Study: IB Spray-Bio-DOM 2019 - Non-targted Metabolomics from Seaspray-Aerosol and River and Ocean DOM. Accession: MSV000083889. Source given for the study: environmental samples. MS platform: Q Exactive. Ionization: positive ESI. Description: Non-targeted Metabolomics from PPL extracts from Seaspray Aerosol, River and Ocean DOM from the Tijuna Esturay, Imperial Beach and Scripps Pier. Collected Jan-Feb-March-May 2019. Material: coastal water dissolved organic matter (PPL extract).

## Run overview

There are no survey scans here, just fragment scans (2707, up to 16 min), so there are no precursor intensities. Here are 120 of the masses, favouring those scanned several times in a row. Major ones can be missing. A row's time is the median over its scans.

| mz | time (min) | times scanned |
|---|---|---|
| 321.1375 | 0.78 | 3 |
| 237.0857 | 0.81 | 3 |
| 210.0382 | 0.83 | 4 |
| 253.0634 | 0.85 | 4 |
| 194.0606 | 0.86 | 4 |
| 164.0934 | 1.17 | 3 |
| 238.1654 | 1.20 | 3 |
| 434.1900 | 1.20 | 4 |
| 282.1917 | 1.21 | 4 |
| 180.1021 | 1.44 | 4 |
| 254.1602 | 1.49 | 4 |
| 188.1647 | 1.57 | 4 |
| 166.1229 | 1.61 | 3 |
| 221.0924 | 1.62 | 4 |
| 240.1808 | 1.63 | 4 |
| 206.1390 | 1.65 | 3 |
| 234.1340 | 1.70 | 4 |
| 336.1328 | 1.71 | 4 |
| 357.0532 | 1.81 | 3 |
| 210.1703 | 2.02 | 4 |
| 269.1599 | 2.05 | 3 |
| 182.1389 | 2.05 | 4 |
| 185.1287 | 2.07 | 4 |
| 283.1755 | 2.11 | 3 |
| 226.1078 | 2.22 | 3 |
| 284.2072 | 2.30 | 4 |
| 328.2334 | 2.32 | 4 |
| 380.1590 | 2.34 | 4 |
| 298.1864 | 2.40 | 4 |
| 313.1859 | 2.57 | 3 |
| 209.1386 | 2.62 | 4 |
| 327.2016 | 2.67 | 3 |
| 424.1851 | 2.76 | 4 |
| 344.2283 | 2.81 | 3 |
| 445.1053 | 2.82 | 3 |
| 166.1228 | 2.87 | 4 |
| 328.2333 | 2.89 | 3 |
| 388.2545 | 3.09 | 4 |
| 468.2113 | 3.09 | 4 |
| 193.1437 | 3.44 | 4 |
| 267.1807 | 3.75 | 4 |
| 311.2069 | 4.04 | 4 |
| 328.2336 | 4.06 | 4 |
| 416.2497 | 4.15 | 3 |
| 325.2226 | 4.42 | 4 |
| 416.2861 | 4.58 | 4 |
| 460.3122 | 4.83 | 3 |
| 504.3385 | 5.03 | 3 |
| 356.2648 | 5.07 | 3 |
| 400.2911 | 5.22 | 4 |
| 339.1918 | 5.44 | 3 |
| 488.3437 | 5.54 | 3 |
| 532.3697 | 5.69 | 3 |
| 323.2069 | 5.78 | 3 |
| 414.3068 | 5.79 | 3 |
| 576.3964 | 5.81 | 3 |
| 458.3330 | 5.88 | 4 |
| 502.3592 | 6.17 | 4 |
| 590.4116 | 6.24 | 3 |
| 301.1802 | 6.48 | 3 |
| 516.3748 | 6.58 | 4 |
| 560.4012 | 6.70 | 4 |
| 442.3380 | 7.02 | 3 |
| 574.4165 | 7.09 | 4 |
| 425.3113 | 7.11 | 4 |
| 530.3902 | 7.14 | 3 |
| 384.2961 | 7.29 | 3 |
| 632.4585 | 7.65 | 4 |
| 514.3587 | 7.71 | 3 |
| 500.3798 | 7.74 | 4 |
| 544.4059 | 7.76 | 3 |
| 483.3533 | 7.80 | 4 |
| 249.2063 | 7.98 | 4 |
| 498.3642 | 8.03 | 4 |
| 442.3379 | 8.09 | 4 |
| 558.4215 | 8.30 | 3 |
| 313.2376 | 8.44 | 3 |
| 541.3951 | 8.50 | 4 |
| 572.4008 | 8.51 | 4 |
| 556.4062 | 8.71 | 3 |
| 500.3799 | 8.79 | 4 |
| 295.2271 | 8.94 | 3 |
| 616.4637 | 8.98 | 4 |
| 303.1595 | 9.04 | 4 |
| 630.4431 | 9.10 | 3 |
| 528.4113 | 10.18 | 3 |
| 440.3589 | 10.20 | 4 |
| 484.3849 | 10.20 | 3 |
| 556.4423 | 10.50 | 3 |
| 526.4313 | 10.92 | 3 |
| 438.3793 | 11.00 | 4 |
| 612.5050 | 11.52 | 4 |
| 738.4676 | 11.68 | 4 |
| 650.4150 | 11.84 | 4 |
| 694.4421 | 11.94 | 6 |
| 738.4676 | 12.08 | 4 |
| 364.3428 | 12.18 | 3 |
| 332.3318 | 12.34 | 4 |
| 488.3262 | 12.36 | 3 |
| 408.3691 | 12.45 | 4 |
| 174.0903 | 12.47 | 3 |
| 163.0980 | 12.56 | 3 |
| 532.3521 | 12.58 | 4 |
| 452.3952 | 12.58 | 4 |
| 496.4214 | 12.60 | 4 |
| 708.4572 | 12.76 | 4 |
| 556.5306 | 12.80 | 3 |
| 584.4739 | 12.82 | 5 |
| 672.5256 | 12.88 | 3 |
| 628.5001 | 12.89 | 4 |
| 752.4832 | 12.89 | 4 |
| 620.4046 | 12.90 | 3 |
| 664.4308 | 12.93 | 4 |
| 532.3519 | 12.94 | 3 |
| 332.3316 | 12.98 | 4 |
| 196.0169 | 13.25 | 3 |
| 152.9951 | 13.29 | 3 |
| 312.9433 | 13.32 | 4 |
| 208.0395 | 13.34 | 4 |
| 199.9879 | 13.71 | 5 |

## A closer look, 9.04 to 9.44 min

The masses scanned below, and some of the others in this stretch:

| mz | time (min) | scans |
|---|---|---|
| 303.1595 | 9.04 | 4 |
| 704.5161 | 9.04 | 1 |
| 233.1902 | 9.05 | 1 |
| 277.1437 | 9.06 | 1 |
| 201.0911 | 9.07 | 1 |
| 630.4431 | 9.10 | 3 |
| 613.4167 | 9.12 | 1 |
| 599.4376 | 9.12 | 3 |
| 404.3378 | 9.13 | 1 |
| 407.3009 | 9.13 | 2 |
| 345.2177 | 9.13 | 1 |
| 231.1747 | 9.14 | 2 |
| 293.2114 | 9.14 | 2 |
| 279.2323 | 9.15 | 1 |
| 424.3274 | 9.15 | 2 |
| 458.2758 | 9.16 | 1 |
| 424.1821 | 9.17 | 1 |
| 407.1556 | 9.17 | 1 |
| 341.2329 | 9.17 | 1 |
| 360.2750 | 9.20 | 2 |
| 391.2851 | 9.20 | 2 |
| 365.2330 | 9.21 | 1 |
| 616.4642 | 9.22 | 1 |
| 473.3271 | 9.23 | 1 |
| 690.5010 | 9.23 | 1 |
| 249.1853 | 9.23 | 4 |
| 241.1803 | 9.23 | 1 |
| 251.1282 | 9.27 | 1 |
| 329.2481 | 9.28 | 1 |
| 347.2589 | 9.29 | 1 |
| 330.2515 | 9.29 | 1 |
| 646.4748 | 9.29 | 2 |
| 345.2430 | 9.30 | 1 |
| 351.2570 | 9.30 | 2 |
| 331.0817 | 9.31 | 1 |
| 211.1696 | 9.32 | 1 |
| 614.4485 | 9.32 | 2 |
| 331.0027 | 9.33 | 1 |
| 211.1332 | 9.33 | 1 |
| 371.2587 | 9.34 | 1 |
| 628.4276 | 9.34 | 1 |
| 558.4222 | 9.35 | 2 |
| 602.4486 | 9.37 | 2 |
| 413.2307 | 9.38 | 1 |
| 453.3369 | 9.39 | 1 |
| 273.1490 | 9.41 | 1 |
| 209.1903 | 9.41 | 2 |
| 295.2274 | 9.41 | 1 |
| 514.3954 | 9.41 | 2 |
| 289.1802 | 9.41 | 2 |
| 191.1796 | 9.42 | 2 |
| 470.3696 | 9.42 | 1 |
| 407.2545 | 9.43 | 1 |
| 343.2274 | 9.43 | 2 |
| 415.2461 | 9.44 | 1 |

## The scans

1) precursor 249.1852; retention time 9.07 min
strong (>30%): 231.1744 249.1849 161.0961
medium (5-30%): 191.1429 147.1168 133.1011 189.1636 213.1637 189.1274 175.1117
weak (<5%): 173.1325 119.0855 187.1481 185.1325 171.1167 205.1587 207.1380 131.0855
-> Composition C16H25O2+; not identified further.
Fragment ions: 119.0855 C9H11+ | 147.1168 C11H15+ | 161.0961 C11H13O+ (C5H12O lost) | 173.1325 C13H17+ (C3H8O2 lost) | 175.1117 C12H15O+ (C4H10O lost) | 189.1274 C13H17O+ (C3H8O lost) | 189.1636 C14H21+ (C2H4O2 lost) | 191.1429 C13H19O+ (C3H6O lost) | 213.1637 C16H21+ (2 H2O lost) | 231.1744 C16H23O+ (H2O lost) | 249.1849 precursor

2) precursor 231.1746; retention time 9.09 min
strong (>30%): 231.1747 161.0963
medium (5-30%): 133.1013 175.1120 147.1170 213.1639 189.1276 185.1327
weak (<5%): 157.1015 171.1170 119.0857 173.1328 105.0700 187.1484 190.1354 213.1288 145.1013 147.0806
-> Composition C16H23O+; not identified further.
Fragment ions: 105.0700 C8H9+ | 119.0857 C9H11+ | 147.1170 C11H15+ (C5H8O lost) | 157.1015 C12H13+ (C4H10O lost) | 161.0963 C11H13O+ (C5H10 lost) | 171.1170 C13H15+ (C3H8O lost) | 173.1328 C13H17+ (C3H6O lost) | 175.1120 C12H15O+ (C4H8 lost) | 185.1327 C14H17+ (C2H6O lost) | 189.1276 C13H17O+ (C3H6 lost) | 213.1639 C16H21+ (H2O lost) | 231.1747 precursor

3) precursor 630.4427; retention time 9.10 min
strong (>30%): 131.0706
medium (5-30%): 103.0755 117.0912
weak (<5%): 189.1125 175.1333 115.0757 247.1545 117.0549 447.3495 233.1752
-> Ion C30H64NO12+, likely [M+NH4]+ of C30H60O12; structure open.
Ranked candidates for C30H60O12 [M+NH4]+: 0.09 CC(O)COC(C)COC(C)COC(C)COC(C)COC(C)COC(C)COC(C)COC(C)COC(C)C(=O)O (in silico) | 0.06 CC(O)COC(C)COC(C)COC(C)COC(C)COC(C)COC(C)COC(C)COC(C)COCCC(=O)O | 0.85 something else
Fragment ions: 103.0755 C5H11O2+ | 117.0912 C6H13O2+ | 131.0706 C6H11O3+ | 175.1333 C9H19O3+ | 189.1125 C9H17O4+

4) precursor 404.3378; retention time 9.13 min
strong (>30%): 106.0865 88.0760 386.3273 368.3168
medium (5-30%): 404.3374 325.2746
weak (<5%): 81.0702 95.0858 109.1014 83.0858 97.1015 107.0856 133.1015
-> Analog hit: a known compound | CC(CCC(=O)N(CCO)CCO)C1CCC2C3CCC4CC(O)CCC4(C)C3CC(O)C12C | [M+H]+ | delta -76.0313 | -C6H4. Formula C22H45NO5, [M+H]+. The formula is firmer than the structure.
Fragment ions: 81.0702 C6H9+ | 83.0858 C6H11+ | 88.0760 C4H10NO+ | 95.0858 C7H11+ | 97.1015 C7H13+ | 106.0865 C4H12NO2+ | 107.0856 C8H11+ | 109.1014 C8H13+ | 368.3168 C22H42NO3+ (2 H2O lost) | 386.3273 C22H44NO4+ (H2O lost) | 404.3374 precursor

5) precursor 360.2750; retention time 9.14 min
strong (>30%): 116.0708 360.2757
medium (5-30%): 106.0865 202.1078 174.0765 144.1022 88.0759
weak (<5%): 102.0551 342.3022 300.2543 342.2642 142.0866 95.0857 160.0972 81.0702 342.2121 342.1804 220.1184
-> Composition C19H38NO5+; not identified further. Class: Carboxylic acids and derivatives.
Fragment ions: 88.0759 C4H10NO+ | 102.0551 C4H8NO2+ | 106.0865 C4H12NO2+ | 116.0708 C5H10NO2+ | 144.1022 C7H14NO2+ | 174.0765 C7H12NO4+ | 202.1078 C9H16NO4+ | 300.2543 C17H34NO3+ (C2H4O2 lost) | 342.2642 C19H36NO4+ (H2O lost) | 360.2757 precursor

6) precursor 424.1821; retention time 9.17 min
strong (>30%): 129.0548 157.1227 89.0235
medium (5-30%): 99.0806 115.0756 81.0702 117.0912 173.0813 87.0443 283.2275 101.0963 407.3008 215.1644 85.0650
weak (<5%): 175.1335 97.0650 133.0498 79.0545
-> Ion C17H30NO11+, likely [M+NH4]+ of C17H26O11; structure open. Class: Carboxylic acids and derivatives.
Ranked candidates for C17H26O11 [M+NH4]+: 0.14 C=CCOC(=O)OCCOCCOC(=O)OCCOCCOC(=O)OCC=C (in silico) | 0.86 something else
Fragment ions: 81.0702 C6H9+ | 85.0650 C5H9O+ | 87.0443 C4H7O2+ | 89.0235 C3H5O3+ | 97.0650 C6H9O+ | 99.0806 C6H11O+ | 101.0963 C6H13O+ | 115.0756 C6H11O2+ | 117.0912 C6H13O2+ | 129.0548 C6H9O3+ | 133.0498 C5H9O4+ | 157.1227 C9H17O2+ | 173.0813 C8H13O4+ | 175.1335 C9H19O3+ | 215.1644 C12H23O3+

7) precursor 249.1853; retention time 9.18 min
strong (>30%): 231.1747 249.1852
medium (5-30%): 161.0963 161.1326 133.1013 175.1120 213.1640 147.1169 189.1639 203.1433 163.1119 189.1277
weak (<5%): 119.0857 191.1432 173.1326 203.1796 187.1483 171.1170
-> Ion C16H25O2+, likely [M+H]+ of C16H24O2; structure open.
Fragment ions: 119.0857 C9H11+ | 147.1169 C11H15+ | 161.0963 C11H13O+ (C5H12O lost) | 161.1326 C12H17+ (C4H8O2 lost) | 163.1119 C11H15O+ (C5H10O lost) | 175.1120 C12H15O+ (C4H10O lost) | 189.1277 C13H17O+ (C3H8O lost) | 189.1639 C14H21+ (C2H4O2 lost) | 203.1433 C14H19O+ (C2H6O lost) | 213.1640 C16H21+ (2 H2O lost) | 231.1747 C16H23O+ (H2O lost) | 249.1852 precursor

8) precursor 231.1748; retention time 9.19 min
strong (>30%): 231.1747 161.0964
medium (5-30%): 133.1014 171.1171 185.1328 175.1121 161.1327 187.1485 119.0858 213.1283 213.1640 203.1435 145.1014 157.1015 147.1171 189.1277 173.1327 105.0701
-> Composition C16H23O+; not identified further.
Fragment ions: 105.0701 C8H9+ | 119.0858 C9H11+ | 145.1014 C11H13+ (C5H10O lost) | 147.1171 C11H15+ (C5H8O lost) | 157.1015 C12H13+ (C4H10O lost) | 161.0964 C11H13O+ (C5H10 lost) | 161.1327 C12H17+ (C4H6O lost) | 171.1171 C13H15+ (C3H8O lost) | 173.1327 C13H17+ (C3H6O lost) | 175.1121 C12H15O+ (C4H8 lost) | 185.1328 C14H17+ (C2H6O lost) | 187.1485 C14H19+ (C2H4O lost) | 189.1277 C13H17O+ (C3H6 lost) | 203.1435 C14H19O+ (C2H4 lost) | 213.1640 C16H21+ (H2O lost) | 231.1747 precursor

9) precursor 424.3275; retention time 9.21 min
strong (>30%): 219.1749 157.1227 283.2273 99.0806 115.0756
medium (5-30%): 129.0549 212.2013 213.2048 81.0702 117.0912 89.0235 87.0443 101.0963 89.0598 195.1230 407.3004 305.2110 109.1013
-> Composition C21H46NO7+; not identified further. Class: Organooxygen compounds.
Fragment ions: 81.0702 C6H9+ | 87.0443 C4H7O2+ | 89.0235 C3H5O3+ | 89.0598 C4H9O2+ | 99.0806 C6H11O+ | 101.0963 C6H13O+ | 109.1013 C8H13+ | 115.0756 C6H11O2+ | 117.0912 C6H13O2+ | 129.0549 C6H9O3+ | 157.1227 C9H17O2+ | 195.1230 C8H19O5+ | 212.2013 C13H26NO+ | 219.1749 C15H23O+ | 407.3004 C21H43O7+ (NH3 lost)

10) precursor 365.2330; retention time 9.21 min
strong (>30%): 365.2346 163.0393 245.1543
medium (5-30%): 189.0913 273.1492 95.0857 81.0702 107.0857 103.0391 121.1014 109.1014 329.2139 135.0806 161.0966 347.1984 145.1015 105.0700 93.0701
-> Ion C21H33O5+, likely [M+H]+ of C21H32O5; structure open.
Fragment ions: 81.0702 C6H9+ | 93.0701 C7H9+ | 95.0857 C7H11+ | 103.0391 C4H7O3+ | 105.0700 C8H9+ | 107.0857 C8H11+ | 109.1014 C8H13+ | 121.1014 C9H13+ | 135.0806 C9H11O+ | 145.1015 C11H13+ | 161.0966 C11H13O+ | 163.0393 C9H7O3+ | 189.0913 C12H13O2+ | 245.1543 C16H21O2+ | 365.2346 precursor

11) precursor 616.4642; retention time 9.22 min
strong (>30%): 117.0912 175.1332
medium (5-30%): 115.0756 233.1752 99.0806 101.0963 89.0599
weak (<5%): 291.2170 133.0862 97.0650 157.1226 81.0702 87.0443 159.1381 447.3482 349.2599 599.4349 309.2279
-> PPG (10), CC(O)COC(C)COC(C)COC(C)COC(C)COC(C)COC(C)COC(C)COC(C)COC(C)CO or a close isomer (C30H62O11, [M+NH4]+).
Ranked candidates for C30H62O11 [M+NH4]+: 0.48 PPG (10), CC(O)COC(C)COC(C)COC(C)COC(C)COC(C)COC(C)COC(C)COC(C)COC(C)CO | 0.10 CC(O)COC(C)COC(C)COC(C)COC(C)COCC(C)OCC(C)OCC(C)OCC(C)OCC(C)O | 0.42 something else
Fragment ions: 89.0599 C4H9O2+ | 97.0650 C6H9O+ | 99.0806 C6H11O+ | 101.0963 C6H13O+ | 115.0756 C6H11O2+ | 117.0912 C6H13O2+ | 175.1332 C9H19O3+ | 233.1752 C12H25O4+ | 291.2170 C15H31O5+

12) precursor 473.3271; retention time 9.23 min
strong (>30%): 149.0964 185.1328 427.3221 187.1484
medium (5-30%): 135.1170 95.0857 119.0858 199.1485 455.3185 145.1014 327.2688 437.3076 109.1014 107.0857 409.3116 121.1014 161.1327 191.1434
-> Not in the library, but it fragments like Platanic acid (CC(=O)C1CCC2(C(=O)O)CCC3(C)C(CCC4C5(C)CCC(O)C(C)(C)C5CCC43C)C12) offset by +13.9793 = +O -H2. Likely C29H44O5, observed as [M+H]+. Reads as CH2 oxidized to a carbonyl. The formula is firmer than the structure.
Fragment ions: 95.0857 C7H11+ | 107.0857 C8H11+ | 109.1014 C8H13+ | 119.0858 C9H11+ | 121.1014 C9H13+ | 135.1170 C10H15+ | 145.1014 C11H13+ | 149.0964 C10H13O+ | 161.1327 C12H17+ | 185.1328 C14H17+ | 187.1484 C14H19+ | 191.1434 C13H19O+ | 409.3116 C28H41O2+ (CH2O2 + H2O lost) | 427.3221 C28H43O3+ (CH2O2 lost)

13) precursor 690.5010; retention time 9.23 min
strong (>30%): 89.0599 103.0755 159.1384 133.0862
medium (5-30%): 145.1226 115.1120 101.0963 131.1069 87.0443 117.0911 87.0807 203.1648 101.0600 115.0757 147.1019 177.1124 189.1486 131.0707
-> Ion C33H72NO13+, likely [M+NH4]+ of C33H68O13; structure open. Class: Organooxygen compounds.
Fragment ions: 87.0443 C4H7O2+ | 87.0807 C5H11O+ | 89.0599 C4H9O2+ | 101.0600 C5H9O2+ | 101.0963 C6H13O+ | 103.0755 C5H11O2+ | 115.0757 C6H11O2+ | 115.1120 C7H15O+ | 117.0911 C6H13O2+ | 131.0707 C6H11O3+ | 131.1069 C7H15O2+ | 145.1226 C8H17O2+ | 147.1019 C7H15O3+ | 159.1384 C9H19O2+ | 177.1124 C8H17O4+ | 189.1486 C10H21O3+ | 203.1648 C11H23O3+

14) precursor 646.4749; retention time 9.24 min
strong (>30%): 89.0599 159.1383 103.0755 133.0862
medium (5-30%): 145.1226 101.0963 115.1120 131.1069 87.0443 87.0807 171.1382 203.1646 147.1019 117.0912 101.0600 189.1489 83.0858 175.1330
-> Ion C31H68NO12+, likely [M+NH4]+ of C31H64O12; structure open.
Fragment ions: 83.0858 C6H11+ | 87.0443 C4H7O2+ | 87.0807 C5H11O+ | 89.0599 C4H9O2+ | 101.0600 C5H9O2+ | 101.0963 C6H13O+ | 103.0755 C5H11O2+ | 115.1120 C7H15O+ | 117.0912 C6H13O2+ | 131.1069 C7H15O2+ | 145.1226 C8H17O2+ | 147.1019 C7H15O3+ | 159.1383 C9H19O2+ | 171.1382 C10H19O2+ | 175.1330 C9H19O3+ | 189.1489 C10H21O3+ | 203.1646 C11H23O3+

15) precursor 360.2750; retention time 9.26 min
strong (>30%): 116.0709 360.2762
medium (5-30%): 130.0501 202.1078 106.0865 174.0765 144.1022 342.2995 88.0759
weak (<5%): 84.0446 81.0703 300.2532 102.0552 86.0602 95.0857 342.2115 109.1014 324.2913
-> Composition C19H38NO5+; not identified further. Class: Carboxylic acids and derivatives.
Fragment ions: 81.0703 C6H9+ | 84.0446 C4H6NO+ | 88.0759 C4H10NO+ | 106.0865 C4H12NO2+ | 116.0709 C5H10NO2+ | 130.0501 C5H8NO3+ | 144.1022 C7H14NO2+ | 174.0765 C7H12NO4+ | 202.1078 C9H16NO4+ | 360.2762 precursor

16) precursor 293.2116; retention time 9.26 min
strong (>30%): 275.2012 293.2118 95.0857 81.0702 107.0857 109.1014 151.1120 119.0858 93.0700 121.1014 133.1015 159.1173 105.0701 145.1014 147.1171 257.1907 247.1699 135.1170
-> Composition C18H29O3+; not identified further. Class: Fatty Acyls.
Fragment ions: 81.0702 C6H9+ | 93.0700 C7H9+ | 95.0857 C7H11+ | 105.0701 C8H9+ | 107.0857 C8H11+ | 109.1014 C8H13+ | 119.0858 C9H11+ | 121.1014 C9H13+ | 135.1170 C10H15+ | 145.1014 C11H13+ | 147.1171 C11H15+ | 151.1120 C10H15O+ | 159.1173 C12H15+ | 247.1699 C16H23O2+ (C2H6O lost) | 257.1907 C18H25O+ (2 H2O lost) | 275.2012 C18H27O2+ (H2O lost) | 293.2118 precursor

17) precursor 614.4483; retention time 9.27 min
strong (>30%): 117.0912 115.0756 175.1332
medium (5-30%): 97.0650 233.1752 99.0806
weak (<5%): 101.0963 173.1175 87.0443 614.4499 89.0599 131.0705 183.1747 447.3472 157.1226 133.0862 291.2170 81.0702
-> Ion C30H64NO11+, likely [M+NH4]+ of C30H60O11; structure open. Class: Organooxygen compounds.
Ranked candidates for C30H60O11 [M+NH4]+: 0.14 CC(O)COC(C)COC(C)COC(C)COC(C)COC(C)COC(C)COC(C)COC(C)COCC1CO1 (in silico) | 0.03 CC(CO)OCC(C)OCC(C)OCC(C)OCC(C)OCC(C)OCC(C)OCC(C)OCC(C)OCC1CO1 (in silico) | 0.83 something else
Fragment ions: 97.0650 C6H9O+ | 99.0806 C6H11O+ | 101.0963 C6H13O+ | 115.0756 C6H11O2+ | 117.0912 C6H13O2+ | 175.1332 C9H19O3+ | 233.1752 C12H25O4+ | 614.4499 precursor

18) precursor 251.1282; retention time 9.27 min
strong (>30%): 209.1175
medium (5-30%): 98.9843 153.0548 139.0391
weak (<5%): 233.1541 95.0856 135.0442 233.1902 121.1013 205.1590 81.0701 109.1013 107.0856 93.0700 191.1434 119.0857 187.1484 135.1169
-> Composition C14H19O4+; not identified further.
Ranked candidates: 0.12 CCCCCc1oc(CCC(=O)O)c(C(=O)O)c1C as [M+H-H2O]+ | 0.10 (7-methoxy-2,2-dimethyl-3,4-dihydrochromen-6-yl) acetate, COc1cc2c(cc1OC(C)=O)CCC(C)(C)O2 as [M+H]+ | 0.78 something else
Fragment ions: 139.0391 C7H7O3+ | 153.0548 C8H9O3+ (C6H10O lost) | 209.1175 C12H17O3+ (C2H2O lost)

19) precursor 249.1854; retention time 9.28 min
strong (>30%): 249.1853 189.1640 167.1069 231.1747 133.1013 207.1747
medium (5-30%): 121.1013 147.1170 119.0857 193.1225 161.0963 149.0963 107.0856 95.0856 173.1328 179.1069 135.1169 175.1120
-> Ion C16H25O2+, likely [M+H]+ of C16H24O2; structure open.
Fragment ions: 95.0856 C7H11+ | 107.0856 C8H11+ | 119.0857 C9H11+ | 121.1013 C9H13+ | 135.1169 C10H15+ | 147.1170 C11H15+ | 149.0963 C10H13O+ | 161.0963 C11H13O+ (C5H12O lost) | 167.1069 C10H15O2+ (C6H10 lost) | 173.1328 C13H17+ (C3H8O2 lost) | 175.1120 C12H15O+ (C4H10O lost) | 179.1069 C11H15O2+ (C5H10 lost) | 189.1640 C14H21+ (C2H4O2 lost) | 193.1225 C12H17O2+ (C4H8 lost) | 207.1747 C14H23O+ (C2H2O lost) | 231.1747 C16H23O+ (H2O lost) | 249.1853 precursor

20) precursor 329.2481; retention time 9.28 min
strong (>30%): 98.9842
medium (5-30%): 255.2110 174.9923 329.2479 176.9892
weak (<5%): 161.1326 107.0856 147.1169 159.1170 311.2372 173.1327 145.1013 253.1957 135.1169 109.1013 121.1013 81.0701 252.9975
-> Composition C22H33O2+; not identified further. This ion alone may not settle the call. Some main peaks are unassigned, so the spectrum may be mixed.

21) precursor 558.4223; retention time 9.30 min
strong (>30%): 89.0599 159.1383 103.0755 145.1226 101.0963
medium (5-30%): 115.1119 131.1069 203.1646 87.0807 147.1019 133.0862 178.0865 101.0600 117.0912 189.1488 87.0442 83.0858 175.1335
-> Ion C27H60NO10+, likely [M+NH4]+ of C27H56O10; structure open. Class: Organooxygen compounds.
Ranked candidates for C27H56O10 [M+NH4]+: 0.11 CCCCCOCCOCCOCCOCCOCCOCCOCCOCCOCCOCCCC | 0.89 something else
Fragment ions: 83.0858 C6H11+ | 87.0442 C4H7O2+ | 87.0807 C5H11O+ | 89.0599 C4H9O2+ | 101.0600 C5H9O2+ | 101.0963 C6H13O+ | 103.0755 C5H11O2+ | 115.1119 C7H15O+ | 117.0912 C6H13O2+ | 131.1069 C7H15O2+ | 145.1226 C8H17O2+ | 147.1019 C7H15O3+ | 159.1383 C9H19O2+ | 175.1335 C9H19O3+ | 178.0865 C10H12NO2+ | 189.1488 C10H21O3+ | 203.1646 C11H23O3+

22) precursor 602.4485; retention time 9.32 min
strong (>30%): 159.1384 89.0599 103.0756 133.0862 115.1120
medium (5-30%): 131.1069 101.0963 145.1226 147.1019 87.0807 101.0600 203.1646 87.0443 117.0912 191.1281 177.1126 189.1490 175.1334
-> Ion C29H64NO11+, likely [M+NH4]+ of C29H60O11; structure open.
Fragment ions: 87.0443 C4H7O2+ | 87.0807 C5H11O+ | 89.0599 C4H9O2+ | 101.0600 C5H9O2+ | 101.0963 C6H13O+ | 103.0756 C5H11O2+ | 115.1120 C7H15O+ | 117.0912 C6H13O2+ | 131.1069 C7H15O2+ | 145.1226 C8H17O2+ | 147.1019 C7H15O3+ | 159.1384 C9H19O2+ | 175.1334 C9H19O3+ | 177.1126 C8H17O4+ | 189.1490 C10H21O3+ | 191.1281 C9H19O4+ | 203.1646 C11H23O3+

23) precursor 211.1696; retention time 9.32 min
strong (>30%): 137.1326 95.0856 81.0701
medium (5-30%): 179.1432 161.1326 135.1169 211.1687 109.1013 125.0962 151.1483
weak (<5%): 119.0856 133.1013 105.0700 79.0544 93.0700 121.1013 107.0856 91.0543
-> Composition C13H23O2+; not identified further.
Fragment ions: 81.0701 C6H9+ | 95.0856 C7H11+ | 109.1013 C8H13+ | 125.0962 C8H13O+ (C5H10O lost) | 135.1169 C10H15+ (C3H8O2 lost) | 137.1326 C10H17+ (C3H6O2 lost) | 151.1483 C11H19+ (C2H4O2 lost) | 161.1326 C12H17+ | 179.1432 C12H19O+ (CH4O lost) | 211.1687 precursor

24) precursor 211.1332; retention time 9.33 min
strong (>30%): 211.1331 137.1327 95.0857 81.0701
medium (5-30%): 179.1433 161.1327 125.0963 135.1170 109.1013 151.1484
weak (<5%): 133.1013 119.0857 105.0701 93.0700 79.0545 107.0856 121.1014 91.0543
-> Ion C12H19O3+, likely [M+H]+ of C12H18O3; structure open.
Fragment ions: 81.0701 C6H9+ | 95.0857 C7H11+ | 109.1013 C8H13+ | 119.0857 C9H11+ (C3H8O3 lost) | 125.0963 C8H13O+ (C4H6O2 lost) | 135.1170 C10H15+ (C2H4O3 lost) | 137.1327 C10H17+ (C2H2O3 lost) | 211.1331 precursor

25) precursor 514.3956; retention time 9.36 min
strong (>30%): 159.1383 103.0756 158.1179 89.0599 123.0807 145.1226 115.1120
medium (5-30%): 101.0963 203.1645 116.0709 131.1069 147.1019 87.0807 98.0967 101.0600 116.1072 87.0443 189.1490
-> Composition C25H56NO9+; not identified further. Class: Organooxygen compounds.
Fragment ions: 87.0443 C4H7O2+ | 87.0807 C5H11O+ | 89.0599 C4H9O2+ | 101.0600 C5H9O2+ | 101.0963 C6H13O+ | 103.0756 C5H11O2+ | 115.1120 C7H15O+ | 123.0807 C8H11O+ | 131.1069 C7H15O2+ | 145.1226 C8H17O2+ | 147.1019 C7H15O3+ | 158.1179 C8H16NO2+ | 159.1383 C9H19O2+ | 189.1490 C10H21O3+ | 203.1645 C11H23O3+

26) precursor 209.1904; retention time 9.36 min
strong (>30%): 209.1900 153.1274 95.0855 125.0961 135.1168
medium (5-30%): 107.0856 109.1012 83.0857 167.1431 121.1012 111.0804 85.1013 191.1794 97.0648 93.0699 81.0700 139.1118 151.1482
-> Composition C14H25O+; not identified further.
Fragment ions: 81.0700 C6H9+ | 83.0857 C6H11+ | 85.1013 C6H13+ | 93.0699 C7H9+ | 95.0855 C7H11+ | 97.0648 C6H9O+ | 107.0856 C8H11+ | 109.1012 C8H13+ | 111.0804 C7H11O+ (C7H14 lost) | 121.1012 C9H13+ (C5H12O lost) | 125.0961 C8H13O+ (C6H12 lost) | 135.1168 C10H15+ (C4H10O lost) | 139.1118 C9H15O+ (C5H10 lost) | 151.1482 C11H19+ (C3H6O lost) | 153.1274 C10H17O+ (C4H8 lost) | 167.1431 C11H19O+ (C3H6 lost) | 191.1794 C14H23+ (H2O lost) | 209.1900 precursor

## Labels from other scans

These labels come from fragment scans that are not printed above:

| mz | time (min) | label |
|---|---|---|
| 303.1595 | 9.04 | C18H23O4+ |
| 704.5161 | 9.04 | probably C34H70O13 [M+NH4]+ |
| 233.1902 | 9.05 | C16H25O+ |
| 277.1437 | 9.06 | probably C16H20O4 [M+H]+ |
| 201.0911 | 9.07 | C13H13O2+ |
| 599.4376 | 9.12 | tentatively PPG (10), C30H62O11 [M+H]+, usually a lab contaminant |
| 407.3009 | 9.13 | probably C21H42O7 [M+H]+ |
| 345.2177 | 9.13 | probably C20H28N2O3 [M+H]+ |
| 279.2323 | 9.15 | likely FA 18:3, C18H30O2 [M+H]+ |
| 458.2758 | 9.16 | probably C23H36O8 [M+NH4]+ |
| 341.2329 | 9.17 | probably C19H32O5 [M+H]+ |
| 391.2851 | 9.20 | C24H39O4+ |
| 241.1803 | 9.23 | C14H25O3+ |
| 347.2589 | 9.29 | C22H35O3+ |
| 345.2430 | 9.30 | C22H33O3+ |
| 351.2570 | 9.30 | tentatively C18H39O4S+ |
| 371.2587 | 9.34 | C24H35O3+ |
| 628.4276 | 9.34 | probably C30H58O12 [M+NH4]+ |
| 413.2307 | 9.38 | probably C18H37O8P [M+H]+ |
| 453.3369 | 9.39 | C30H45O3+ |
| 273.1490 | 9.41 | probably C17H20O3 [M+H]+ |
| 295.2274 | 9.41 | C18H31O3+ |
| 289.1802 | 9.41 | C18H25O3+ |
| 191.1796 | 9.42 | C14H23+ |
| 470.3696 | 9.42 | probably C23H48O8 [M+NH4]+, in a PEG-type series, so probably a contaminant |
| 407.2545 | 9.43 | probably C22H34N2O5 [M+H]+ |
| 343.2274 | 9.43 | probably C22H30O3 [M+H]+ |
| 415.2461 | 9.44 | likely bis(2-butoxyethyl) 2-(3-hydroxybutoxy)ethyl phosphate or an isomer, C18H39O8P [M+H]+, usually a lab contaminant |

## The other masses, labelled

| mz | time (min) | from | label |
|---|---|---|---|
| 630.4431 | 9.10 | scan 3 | probably C30H60O12 [M+NH4]+ |
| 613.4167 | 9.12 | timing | probably [M+H]+ of the molecule that gives 630.4431 (C30H60O12) |
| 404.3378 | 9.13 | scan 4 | probably C22H45NO5 [M+H]+ |
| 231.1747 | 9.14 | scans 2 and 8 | C16H23O+ |
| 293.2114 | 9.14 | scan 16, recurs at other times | C18H29O3+ (perhaps background, or a peak's tail) |
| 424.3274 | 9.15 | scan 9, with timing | probably [M+NH4]+ of the molecule that gives 407.3009 (C21H42O7) |
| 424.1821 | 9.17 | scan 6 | probably C17H26O11 [M+NH4]+ |
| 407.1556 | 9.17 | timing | probably [M+H]+ of the molecule that gives 424.1821 (C17H26O11) |
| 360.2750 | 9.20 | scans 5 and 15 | C19H38NO5+ |
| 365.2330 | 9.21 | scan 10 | probably C21H32O5 [M+H]+ |
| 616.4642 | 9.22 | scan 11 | PPG (10) or an isomer, C30H62O11 [M+NH4]+, usually a lab contaminant |
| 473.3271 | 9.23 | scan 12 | probably C29H44O5 [M+H]+ |
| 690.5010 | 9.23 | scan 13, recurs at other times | probably C33H68O13 [M+NH4]+ (perhaps background, or a peak's tail) |
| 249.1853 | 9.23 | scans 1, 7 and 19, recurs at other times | probably C16H24O2 [M+H]+ (perhaps background, or a peak's tail) |
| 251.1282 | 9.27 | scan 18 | C14H19O4+ |
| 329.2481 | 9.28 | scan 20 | probably C22H33O2+ (the spectrum may be mixed) |
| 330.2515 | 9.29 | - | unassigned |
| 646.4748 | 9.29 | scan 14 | probably C31H64O12 [M+NH4]+, in a PEG-type series, so probably a contaminant |
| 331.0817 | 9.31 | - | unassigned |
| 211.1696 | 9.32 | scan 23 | C13H23O2+ |
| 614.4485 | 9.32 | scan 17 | probably C30H60O11 [M+NH4]+ |
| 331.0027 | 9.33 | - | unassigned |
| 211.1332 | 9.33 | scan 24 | probably C12H18O3 [M+H]+ |
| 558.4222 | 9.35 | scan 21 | probably C27H56O10 [M+NH4]+, in a PEG-type series, so probably a contaminant |
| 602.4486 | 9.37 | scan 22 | probably C29H60O11 [M+NH4]+, in a PEG-type series, so probably a contaminant |
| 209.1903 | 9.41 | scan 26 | C14H25O+ |
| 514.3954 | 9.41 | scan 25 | C25H56NO9+, in a PEG-type series, so probably a contaminant |

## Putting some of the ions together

- At 9.10 min, 2 masses probably come from one molecule, C30H60O12: 630.4431 [M+NH4]+ and 613.4167 [M+H]+.
- At 9.13 min, 2 masses probably come from one molecule, C21H42O7: 407.3009 [M+H]+ and 424.3274 [M+NH4]+.
- At 9.17 min, 2 masses probably come from one molecule, C17H26O11: 424.1821 [M+NH4]+ and 407.1556 [M+H]+.